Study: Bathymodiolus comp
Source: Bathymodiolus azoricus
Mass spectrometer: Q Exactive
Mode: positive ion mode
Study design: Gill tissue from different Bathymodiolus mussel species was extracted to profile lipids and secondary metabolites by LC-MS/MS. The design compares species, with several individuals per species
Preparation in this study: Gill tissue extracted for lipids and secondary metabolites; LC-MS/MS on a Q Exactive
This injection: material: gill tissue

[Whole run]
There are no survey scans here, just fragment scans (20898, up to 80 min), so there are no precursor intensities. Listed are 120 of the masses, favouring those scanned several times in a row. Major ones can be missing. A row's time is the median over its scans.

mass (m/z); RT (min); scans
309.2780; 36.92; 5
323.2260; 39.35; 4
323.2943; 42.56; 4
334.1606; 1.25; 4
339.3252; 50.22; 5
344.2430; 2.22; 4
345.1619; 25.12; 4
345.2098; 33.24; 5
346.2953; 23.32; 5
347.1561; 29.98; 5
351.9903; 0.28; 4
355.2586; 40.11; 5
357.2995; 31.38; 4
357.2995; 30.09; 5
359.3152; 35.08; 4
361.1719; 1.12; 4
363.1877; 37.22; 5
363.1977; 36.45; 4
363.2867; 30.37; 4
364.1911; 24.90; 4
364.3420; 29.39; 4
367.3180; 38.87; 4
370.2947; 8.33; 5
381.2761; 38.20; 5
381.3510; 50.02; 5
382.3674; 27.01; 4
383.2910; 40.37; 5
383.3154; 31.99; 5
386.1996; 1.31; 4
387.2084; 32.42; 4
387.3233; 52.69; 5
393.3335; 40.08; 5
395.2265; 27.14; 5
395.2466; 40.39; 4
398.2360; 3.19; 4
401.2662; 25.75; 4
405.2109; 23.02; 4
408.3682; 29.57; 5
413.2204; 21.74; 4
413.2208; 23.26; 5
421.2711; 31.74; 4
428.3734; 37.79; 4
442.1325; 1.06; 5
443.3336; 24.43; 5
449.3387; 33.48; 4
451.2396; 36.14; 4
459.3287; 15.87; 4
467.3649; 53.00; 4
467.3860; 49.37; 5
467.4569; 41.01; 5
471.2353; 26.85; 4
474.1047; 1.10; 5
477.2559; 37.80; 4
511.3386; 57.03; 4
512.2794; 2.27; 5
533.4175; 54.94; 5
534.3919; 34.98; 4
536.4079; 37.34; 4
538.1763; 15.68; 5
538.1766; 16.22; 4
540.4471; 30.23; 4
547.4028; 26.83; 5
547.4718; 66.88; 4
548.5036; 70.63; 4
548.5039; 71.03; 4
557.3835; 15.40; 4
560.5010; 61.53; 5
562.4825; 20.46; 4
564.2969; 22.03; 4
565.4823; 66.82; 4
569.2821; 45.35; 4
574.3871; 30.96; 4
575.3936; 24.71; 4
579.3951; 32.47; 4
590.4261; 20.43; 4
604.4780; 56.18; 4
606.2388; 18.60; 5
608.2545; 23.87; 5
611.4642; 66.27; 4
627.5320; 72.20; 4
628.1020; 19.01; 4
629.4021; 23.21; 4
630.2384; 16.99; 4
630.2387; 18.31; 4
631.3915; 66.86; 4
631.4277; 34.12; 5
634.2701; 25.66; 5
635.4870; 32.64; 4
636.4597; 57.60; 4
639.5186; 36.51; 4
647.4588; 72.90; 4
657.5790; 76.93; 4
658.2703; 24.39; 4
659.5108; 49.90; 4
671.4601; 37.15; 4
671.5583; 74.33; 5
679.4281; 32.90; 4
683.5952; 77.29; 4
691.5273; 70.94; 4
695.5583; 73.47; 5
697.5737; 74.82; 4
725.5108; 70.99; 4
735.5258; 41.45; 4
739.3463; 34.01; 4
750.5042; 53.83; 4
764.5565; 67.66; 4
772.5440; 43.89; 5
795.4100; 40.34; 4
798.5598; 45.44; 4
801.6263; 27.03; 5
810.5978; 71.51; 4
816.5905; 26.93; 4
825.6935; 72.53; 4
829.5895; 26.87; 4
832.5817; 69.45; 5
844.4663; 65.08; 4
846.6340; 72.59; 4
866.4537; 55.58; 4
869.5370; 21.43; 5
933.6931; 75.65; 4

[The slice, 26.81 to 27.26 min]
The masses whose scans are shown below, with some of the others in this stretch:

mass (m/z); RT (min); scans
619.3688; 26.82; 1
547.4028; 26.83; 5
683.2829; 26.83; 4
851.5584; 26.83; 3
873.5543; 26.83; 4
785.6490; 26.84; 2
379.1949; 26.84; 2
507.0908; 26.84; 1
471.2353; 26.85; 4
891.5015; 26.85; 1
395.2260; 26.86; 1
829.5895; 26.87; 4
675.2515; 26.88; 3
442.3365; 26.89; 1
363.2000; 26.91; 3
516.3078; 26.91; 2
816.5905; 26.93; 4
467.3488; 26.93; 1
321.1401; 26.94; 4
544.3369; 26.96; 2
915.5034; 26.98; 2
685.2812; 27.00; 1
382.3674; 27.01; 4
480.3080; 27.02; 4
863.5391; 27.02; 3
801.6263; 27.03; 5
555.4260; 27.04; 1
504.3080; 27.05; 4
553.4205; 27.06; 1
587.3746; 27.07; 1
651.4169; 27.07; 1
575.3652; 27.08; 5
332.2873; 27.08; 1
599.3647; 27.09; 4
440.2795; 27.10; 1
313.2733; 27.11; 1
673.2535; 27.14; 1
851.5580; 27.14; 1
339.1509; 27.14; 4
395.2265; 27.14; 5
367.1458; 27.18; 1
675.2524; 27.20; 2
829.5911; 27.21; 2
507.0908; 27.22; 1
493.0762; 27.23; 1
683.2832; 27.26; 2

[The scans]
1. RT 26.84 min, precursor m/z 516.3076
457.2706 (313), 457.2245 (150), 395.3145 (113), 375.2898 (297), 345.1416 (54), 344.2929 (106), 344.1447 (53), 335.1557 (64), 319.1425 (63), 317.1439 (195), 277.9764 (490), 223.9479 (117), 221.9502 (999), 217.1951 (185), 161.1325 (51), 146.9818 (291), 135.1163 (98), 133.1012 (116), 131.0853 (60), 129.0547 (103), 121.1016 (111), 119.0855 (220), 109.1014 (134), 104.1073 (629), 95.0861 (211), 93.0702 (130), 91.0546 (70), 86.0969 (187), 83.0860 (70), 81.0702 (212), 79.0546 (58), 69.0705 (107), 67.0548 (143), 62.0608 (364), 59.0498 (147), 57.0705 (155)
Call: Mass differences fit C2H8NO4P to 375.2898. Small ions: 161.1325 C12H17+, 133.1012 C10H13+, 131.0853 C10H11+, 129.0547 C6H9O3+, 121.1016 C9H13+, 119.0855 C9H11+, 109.1014 C8H13+, 104.1073 C5H14NO+, 95.0861 C7H11+, 93.0702 C7H9+, 91.0546 C7H7+, 86.0969 C5H12N+, 83.0860 C6H11+, 81.0702 C6H9+, 79.0546 C6H7+, 69.0705 C5H9+, 67.0548 C5H7+, 62.0608 C2H8NO+, 59.0498 C3H7O+, 57.0705 C4H9+.

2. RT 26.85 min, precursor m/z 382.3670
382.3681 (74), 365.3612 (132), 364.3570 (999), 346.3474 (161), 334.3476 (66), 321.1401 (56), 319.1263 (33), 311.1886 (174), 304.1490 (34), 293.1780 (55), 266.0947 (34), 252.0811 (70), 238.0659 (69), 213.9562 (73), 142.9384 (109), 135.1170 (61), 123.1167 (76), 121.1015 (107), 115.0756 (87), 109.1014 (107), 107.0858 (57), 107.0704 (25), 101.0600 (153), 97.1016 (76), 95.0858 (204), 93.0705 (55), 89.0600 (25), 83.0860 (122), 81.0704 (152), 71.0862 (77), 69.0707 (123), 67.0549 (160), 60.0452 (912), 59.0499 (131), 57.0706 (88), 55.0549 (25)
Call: Likely formula C24H47NO2 ([M+H]+, ion C24H48NO2+).
Peak formulas, by exact mass:
- 57.0706: C4H9+
- 59.0499: C3H7O+
- 60.0452: C2H6NO+
- 67.0549: C5H7+
- 69.0707: C5H9+
- 71.0862: C5H11+
- 81.0704: C6H9+
- 83.0860: C6H11+
- 93.0705: C7H9+
- 95.0858: C7H11+
- 97.1016: C7H13+
- 101.0600: C5H9O2+
- 107.0858: C8H11+
- 109.1014: C8H13+
- 115.0756: C6H11O2+
- 121.1015: C9H13+
- 123.1167: C9H15+
- 135.1170: C10H15+
- 334.3476: C23H44N+ (loss of CH4O2)
- 346.3474: C24H44N+ (loss of 2 H2O)
- 364.3570: C24H46NO+ (loss of H2O)
- 382.3681: C24H48NO2+ precursor

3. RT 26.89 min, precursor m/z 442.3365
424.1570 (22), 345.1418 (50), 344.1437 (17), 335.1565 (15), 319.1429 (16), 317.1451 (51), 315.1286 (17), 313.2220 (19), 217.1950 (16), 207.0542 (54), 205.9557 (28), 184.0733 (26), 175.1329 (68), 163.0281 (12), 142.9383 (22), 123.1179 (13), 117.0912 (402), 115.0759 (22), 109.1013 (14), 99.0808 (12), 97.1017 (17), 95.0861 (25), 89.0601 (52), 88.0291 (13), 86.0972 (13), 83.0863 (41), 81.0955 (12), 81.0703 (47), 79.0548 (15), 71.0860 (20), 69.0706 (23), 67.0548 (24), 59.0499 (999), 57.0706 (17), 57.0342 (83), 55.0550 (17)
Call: Likely PPG (7), CC(O)COC(C)COC(C)COC(C)COC(C)COC(C)COC(C)CO or a close isomer (C21H44O8, [M+NH4]+). Class: Organooxygen compounds.
Peak formulas, by exact mass:
- 57.0342: C3H5O+
- 59.0499: C3H7O+
- 81.0703: C6H9+
- 83.0863: C6H11+
- 89.0601: C4H9O2+
- 117.0912: C6H13O2+
- 175.1329: C9H19O3+
Possible structures for C21H44O8 [M+NH4]+ (probability):
- PPG (7), CC(O)COC(C)COC(C)COC(C)COC(C)COC(C)COC(C)CO: 0.32
- CC(O)COCC(C)OCC(C)OCC(C)OCC(C)OCC(C)OCC(C)O: 0.06
- none of these: 0.62

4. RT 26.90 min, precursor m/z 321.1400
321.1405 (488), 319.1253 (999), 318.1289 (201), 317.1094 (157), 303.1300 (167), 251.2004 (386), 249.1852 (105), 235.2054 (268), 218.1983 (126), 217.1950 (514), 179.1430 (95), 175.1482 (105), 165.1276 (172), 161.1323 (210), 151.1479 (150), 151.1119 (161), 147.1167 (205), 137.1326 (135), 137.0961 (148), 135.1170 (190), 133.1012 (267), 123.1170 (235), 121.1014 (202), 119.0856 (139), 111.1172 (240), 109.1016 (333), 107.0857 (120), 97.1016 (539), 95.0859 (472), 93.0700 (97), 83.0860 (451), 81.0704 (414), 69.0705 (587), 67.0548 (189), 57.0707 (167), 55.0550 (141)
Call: Mass differences fit H2O to 303.1300. Formula candidates: C20H18FN2O+, score 0.58; C22H22Cl+, score 0.09. If right, neutral C20H17FN2O, [M+H]+. If C20H18FN2O+: assigned ions: 303.1300 C20H16FN2+, 137.0961 C9H13O+, 133.1012 C10H13+, 121.1014 C9H13+, 119.0856 C9H11+, 109.1016 C8H13+, 107.0857 C8H11+, 95.0859 C7H11+, 93.0700 C7H9+, 83.0860 C6H11+, 81.0704 C6H9+, 69.0705 C5H9+, 67.0548 C5H7+, 57.0707 C4H9+, 55.0550 C4H7+.

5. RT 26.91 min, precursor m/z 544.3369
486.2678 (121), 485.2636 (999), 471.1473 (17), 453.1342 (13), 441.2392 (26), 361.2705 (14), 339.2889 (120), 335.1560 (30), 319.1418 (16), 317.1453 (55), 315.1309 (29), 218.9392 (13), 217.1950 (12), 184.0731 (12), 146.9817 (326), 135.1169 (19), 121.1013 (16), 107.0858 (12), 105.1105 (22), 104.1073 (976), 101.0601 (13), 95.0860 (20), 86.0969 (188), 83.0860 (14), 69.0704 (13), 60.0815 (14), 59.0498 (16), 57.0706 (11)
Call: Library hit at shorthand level: LPC 18:1 | C26H52NO7P | [M+Na]+.
Peak formulas, by exact mass:
- 83.0860: C6H11+
- 86.0969: C5H12N+
- 95.0860: C7H11+
- 104.1073: C5H14NO+
- 135.1169: C10H15+
- 146.9817: C2H5NaO4P+
- 441.2392: C21H39NaO6P+
- 485.2636: C23H43NaO7P+ (loss of C3H9N)

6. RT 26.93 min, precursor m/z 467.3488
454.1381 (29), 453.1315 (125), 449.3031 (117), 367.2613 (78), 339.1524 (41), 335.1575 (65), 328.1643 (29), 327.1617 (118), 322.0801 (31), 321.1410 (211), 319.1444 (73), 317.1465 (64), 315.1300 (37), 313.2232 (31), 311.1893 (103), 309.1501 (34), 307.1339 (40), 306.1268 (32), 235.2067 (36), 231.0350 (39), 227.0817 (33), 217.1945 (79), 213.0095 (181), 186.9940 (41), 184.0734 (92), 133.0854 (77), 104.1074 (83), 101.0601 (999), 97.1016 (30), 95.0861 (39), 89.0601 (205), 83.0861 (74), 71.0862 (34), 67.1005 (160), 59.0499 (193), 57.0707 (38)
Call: Small ions: 104.1074 C5H14NO+, 101.0601 C5H9O2+, 89.0601 C4H9O2+, 83.0861 C6H11+, 59.0499 C3H7O+. Formula candidates: C26H47N2O5+, score 0.08.

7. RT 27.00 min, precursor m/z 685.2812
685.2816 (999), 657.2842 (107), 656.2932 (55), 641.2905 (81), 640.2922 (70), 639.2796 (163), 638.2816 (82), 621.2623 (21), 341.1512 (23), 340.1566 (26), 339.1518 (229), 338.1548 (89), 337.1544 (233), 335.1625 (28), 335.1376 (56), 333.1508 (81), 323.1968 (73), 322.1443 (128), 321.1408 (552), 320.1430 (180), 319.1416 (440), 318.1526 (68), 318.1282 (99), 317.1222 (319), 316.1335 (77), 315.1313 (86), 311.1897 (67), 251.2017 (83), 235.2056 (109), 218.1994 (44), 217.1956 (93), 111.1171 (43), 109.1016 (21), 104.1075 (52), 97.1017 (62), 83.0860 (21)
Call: Mass differences fit CH2O2 to 639.2796. Small ions: 111.1171 C8H15+, 104.1075 C5H14NO+, 97.1017 C7H13+.

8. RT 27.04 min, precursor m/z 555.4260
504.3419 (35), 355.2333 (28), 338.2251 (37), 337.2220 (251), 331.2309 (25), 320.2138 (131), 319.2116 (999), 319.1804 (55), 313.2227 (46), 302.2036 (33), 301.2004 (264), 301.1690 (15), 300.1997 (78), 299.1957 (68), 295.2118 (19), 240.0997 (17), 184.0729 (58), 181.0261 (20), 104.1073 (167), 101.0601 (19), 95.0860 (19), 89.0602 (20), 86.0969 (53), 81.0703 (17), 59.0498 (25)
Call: Small ions: 104.1073 C5H14NO+, 86.0969 C5H12N+.

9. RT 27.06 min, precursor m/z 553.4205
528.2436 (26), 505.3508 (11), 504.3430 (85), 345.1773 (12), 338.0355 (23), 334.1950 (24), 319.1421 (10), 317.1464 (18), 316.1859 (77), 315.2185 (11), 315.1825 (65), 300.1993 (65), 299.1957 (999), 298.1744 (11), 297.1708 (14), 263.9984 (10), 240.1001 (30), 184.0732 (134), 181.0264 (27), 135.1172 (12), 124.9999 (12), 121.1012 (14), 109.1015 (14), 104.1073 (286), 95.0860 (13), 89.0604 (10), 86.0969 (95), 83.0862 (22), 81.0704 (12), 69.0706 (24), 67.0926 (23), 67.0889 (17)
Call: Tentative composition C31H57N2O6+.

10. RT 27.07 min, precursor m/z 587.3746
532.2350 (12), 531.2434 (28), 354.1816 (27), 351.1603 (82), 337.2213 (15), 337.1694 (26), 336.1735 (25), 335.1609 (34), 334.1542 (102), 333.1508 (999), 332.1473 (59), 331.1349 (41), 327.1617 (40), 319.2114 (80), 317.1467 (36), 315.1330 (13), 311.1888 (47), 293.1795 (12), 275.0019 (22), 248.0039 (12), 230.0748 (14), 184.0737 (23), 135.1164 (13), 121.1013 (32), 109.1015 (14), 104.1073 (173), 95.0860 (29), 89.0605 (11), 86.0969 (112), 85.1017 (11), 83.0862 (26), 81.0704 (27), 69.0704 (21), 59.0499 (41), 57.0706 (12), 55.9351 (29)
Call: Small ions: 104.1073 C5H14NO+, 86.0969 C5H12N+.

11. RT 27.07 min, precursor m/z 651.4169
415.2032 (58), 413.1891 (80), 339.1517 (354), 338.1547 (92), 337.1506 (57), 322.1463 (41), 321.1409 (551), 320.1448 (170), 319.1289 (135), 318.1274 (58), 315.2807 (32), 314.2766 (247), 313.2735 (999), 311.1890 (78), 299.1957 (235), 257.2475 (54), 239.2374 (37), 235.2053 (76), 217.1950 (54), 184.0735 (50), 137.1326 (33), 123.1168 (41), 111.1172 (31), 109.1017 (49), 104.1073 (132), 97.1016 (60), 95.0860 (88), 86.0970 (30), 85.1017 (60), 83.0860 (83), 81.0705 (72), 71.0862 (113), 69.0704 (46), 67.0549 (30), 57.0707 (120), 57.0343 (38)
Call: Small ions: 104.1073 C5H14NO+, 97.1016 C7H13+, 95.0860 C7H11+, 85.1017 C6H13+, 83.0860 C6H11+, 81.0705 C6H9+, 71.0862 C5H11+, 57.0707 C4H9+.

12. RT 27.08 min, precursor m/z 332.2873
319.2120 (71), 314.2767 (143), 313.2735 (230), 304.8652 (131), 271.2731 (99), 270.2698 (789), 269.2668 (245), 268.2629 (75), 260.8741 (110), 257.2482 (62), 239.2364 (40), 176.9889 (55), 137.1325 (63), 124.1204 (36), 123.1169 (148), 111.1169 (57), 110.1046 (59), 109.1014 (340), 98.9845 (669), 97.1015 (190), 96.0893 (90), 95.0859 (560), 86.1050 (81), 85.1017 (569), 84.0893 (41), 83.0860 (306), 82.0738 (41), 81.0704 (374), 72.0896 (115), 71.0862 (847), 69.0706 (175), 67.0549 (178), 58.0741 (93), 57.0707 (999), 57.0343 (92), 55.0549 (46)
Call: Mass differences fit H2O to 314.2767. Small ions: 123.1169 C9H15+, 111.1169 C8H15+, 109.1014 C8H13+, 97.1015 C7H13+, 95.0859 C7H11+, 85.1017 C6H13+, 83.0860 C6H11+, 81.0704 C6H9+, 71.0862 C5H11+, 69.0706 C5H9+, 67.0549 C5H7+, 57.0707 C4H9+, 57.0343 C3H5O+.

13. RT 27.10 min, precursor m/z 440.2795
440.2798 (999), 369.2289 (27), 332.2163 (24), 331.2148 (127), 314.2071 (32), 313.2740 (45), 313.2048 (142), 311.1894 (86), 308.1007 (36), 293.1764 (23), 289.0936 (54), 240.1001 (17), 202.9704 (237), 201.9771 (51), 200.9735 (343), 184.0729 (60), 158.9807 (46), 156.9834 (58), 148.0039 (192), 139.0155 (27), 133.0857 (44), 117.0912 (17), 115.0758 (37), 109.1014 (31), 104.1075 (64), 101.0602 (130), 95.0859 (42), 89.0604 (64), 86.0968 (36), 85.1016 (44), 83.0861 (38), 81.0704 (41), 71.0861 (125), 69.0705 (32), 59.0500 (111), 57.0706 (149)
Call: Small ions: 115.0758 C6H11O2+, 109.1014 C8H13+, 104.1075 C5H14NO+, 101.0602 C5H9O2+, 95.0859 C7H11+, 89.0604 C4H9O2+, 86.0968 C5H12N+, 85.1016 C6H13+, 83.0861 C6H11+, 81.0704 C6H9+, 71.0861 C5H11+, 69.0705 C5H9+, 59.0500 C3H7O+, 57.0706 C4H9+.

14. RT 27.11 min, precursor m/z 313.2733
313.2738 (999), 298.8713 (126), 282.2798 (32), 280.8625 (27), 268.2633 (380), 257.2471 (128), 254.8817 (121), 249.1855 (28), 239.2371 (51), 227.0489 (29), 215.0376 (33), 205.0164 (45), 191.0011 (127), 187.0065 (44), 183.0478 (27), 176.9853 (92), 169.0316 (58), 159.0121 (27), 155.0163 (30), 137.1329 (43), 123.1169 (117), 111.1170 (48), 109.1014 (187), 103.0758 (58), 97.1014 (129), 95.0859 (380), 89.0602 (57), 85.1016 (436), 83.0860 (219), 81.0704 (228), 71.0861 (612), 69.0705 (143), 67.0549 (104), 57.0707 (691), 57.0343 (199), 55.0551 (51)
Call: The ion is C19H37O3+. Class: Glycerolipids. May be an in-source fragment.
Peak formulas, by exact mass:
- 55.0551: C4H7+
- 57.0343: C3H5O+
- 57.0707: C4H9+
- 67.0549: C5H7+
- 69.0705: C5H9+
- 71.0861: C5H11+
- 81.0704: C6H9+
- 83.0860: C6H11+
- 85.1016: C6H13+
- 95.0859: C7H11+
- 97.1014: C7H13+
- 103.0758: C5H11O2+
- 109.1014: C8H13+
- 111.1170: C8H15+
- 123.1169: C9H15+
- 137.1329: C10H17+
- 239.2371: C16H31O+ (loss of C3H6O2)
- 257.2471: C16H33O2+ (loss of C3H4O)
- 313.2738: C19H37O3+ precursor

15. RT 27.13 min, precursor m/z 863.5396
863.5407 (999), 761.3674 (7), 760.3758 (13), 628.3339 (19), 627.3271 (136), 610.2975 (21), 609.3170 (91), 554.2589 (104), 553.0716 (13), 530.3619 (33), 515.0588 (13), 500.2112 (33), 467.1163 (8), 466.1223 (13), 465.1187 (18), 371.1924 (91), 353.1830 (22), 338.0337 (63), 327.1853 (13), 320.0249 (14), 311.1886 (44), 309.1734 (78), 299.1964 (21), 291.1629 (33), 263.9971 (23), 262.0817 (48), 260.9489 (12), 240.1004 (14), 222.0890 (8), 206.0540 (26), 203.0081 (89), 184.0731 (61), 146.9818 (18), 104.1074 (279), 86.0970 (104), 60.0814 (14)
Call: Small ions: 104.1074 C5H14NO+, 86.0970 C5H12N+, 60.0814 C3H10N+.

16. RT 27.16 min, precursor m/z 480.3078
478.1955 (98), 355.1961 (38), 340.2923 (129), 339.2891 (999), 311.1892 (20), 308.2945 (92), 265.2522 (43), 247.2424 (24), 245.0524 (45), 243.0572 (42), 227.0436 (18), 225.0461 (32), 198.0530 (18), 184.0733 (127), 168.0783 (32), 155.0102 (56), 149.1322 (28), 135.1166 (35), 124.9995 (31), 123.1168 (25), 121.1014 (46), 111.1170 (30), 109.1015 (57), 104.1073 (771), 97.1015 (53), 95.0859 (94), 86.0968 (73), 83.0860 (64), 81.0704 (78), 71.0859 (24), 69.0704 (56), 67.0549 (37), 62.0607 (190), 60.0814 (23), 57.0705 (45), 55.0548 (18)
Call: The ion is C23H47NO7P+. Class: Glycerophospholipids.
Peak formulas, by exact mass:
- 57.0705: C4H9+
- 62.0607: C2H8NO+
- 69.0704: C5H9+
- 81.0704: C6H9+
- 83.0860: C6H11+
- 86.0968: C5H12N+
- 95.0859: C7H11+
- 97.1015: C7H13+
- 104.1073: C5H14NO+
- 109.1015: C8H13+
- 121.1014: C9H13+
- 155.0102: C3H8O5P+
- 184.0733: C5H15NO4P+
- 265.2522: C18H33O+
- 308.2945: C20H38NO+
- 339.2891: C21H39O3+

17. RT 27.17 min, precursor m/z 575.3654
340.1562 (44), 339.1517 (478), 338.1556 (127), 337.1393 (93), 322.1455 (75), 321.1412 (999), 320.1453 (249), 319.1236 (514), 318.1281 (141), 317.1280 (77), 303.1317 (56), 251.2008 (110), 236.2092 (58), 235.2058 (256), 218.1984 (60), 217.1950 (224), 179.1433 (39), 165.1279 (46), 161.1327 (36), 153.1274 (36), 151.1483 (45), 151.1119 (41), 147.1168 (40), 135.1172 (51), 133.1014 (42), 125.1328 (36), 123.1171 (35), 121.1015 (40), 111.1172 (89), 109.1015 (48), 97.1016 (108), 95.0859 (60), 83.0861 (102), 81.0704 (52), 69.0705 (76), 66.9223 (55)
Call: Small ions: 135.1172 C10H15+, 111.1172 C8H15+, 97.1016 C7H13+, 95.0859 C7H11+, 83.0861 C6H11+, 81.0704 C6H9+, 69.0705 C5H9+.

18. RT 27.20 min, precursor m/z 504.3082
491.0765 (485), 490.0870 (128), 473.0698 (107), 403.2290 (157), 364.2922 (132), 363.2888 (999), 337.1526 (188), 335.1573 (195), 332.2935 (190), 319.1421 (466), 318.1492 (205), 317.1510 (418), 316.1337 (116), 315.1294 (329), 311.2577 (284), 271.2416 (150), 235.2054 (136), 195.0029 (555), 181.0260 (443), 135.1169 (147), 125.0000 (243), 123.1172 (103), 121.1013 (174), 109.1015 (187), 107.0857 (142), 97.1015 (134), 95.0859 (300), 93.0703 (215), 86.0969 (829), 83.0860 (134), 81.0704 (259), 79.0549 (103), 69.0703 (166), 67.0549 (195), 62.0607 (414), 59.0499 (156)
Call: The ion is C25H47NO7P+. Class: Glycerophospholipids. This scan alone may not settle the call.
Peak formulas, by exact mass:
- 59.0499: C3H7O+
- 62.0607: C2H8NO+
- 67.0549: C5H7+
- 69.0703: C5H9+
- 79.0549: C6H7+
- 81.0704: C6H9+
- 83.0860: C6H11+
- 86.0969: C5H12N+
- 93.0703: C7H9+
- 95.0859: C7H11+
- 97.1015: C7H13+
- 107.0857: C8H11+
- 109.1015: C8H13+
- 121.1013: C9H13+
- 123.1172: C9H15+
- 125.0000: C2H6O4P+
- 135.1169: C10H15+
- 181.0260: C5H10O5P+
- 235.2054: C16H27O+
- 271.2416: C20H31+
- 311.2577: C19H35O3+
- 317.1510: C15H26O5P+
- 363.2888: C23H39O3+
- 403.2290: C23H34NO3P+•

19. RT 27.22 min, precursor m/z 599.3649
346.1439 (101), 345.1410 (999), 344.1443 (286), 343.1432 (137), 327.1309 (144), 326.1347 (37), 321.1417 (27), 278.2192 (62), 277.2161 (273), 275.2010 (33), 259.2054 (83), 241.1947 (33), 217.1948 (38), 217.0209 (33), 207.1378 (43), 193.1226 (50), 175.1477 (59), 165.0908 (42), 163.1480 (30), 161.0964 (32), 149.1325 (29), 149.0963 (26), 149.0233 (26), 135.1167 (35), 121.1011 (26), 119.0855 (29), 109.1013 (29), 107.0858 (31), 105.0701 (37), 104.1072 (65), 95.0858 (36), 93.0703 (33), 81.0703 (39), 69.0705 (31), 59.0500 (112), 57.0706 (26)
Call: Small ions: 104.1072 C5H14NO+, 59.0500 C3H7O+.

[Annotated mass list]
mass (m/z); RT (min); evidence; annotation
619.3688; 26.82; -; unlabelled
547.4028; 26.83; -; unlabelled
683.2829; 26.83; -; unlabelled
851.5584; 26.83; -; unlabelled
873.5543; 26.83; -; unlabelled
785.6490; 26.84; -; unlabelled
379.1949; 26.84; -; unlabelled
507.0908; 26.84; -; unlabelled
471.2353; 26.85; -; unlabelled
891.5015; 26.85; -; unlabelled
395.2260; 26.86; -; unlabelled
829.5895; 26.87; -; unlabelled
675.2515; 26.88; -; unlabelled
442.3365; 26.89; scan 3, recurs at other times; likely PPG (7) or an isomer, C21H44O8 [M+NH4]+, usually a lab contaminant (perhaps background, or a peak's tail)
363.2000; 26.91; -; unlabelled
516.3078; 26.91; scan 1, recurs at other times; unlabelled (perhaps background, or a peak's tail)
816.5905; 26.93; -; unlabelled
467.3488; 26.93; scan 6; unlabelled
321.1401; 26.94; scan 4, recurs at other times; unlabelled (perhaps background, or a peak's tail)
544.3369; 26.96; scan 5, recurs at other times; putatively LPC 18:1, C26H52NO7P [M+Na]+ (perhaps background, or a peak's tail)
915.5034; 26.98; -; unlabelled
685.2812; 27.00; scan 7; unlabelled
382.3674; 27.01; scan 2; probably C24H47NO2 [M+H]+
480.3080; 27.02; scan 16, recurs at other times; C23H47NO7P+ (perhaps background, or a peak's tail)
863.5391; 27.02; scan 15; unlabelled
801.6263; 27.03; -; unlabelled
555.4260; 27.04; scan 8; unlabelled
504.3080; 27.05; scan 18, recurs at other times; probably C25H47NO7P+ (perhaps background, or a peak's tail)
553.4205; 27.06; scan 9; tentatively C31H57N2O6+
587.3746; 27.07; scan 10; unlabelled
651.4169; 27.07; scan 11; unlabelled
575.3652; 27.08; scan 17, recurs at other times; unlabelled (perhaps background, or a peak's tail)
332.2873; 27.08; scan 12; unlabelled
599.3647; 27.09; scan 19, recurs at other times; unlabelled (perhaps background, or a peak's tail)
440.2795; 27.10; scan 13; unlabelled
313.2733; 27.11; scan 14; C19H37O3+
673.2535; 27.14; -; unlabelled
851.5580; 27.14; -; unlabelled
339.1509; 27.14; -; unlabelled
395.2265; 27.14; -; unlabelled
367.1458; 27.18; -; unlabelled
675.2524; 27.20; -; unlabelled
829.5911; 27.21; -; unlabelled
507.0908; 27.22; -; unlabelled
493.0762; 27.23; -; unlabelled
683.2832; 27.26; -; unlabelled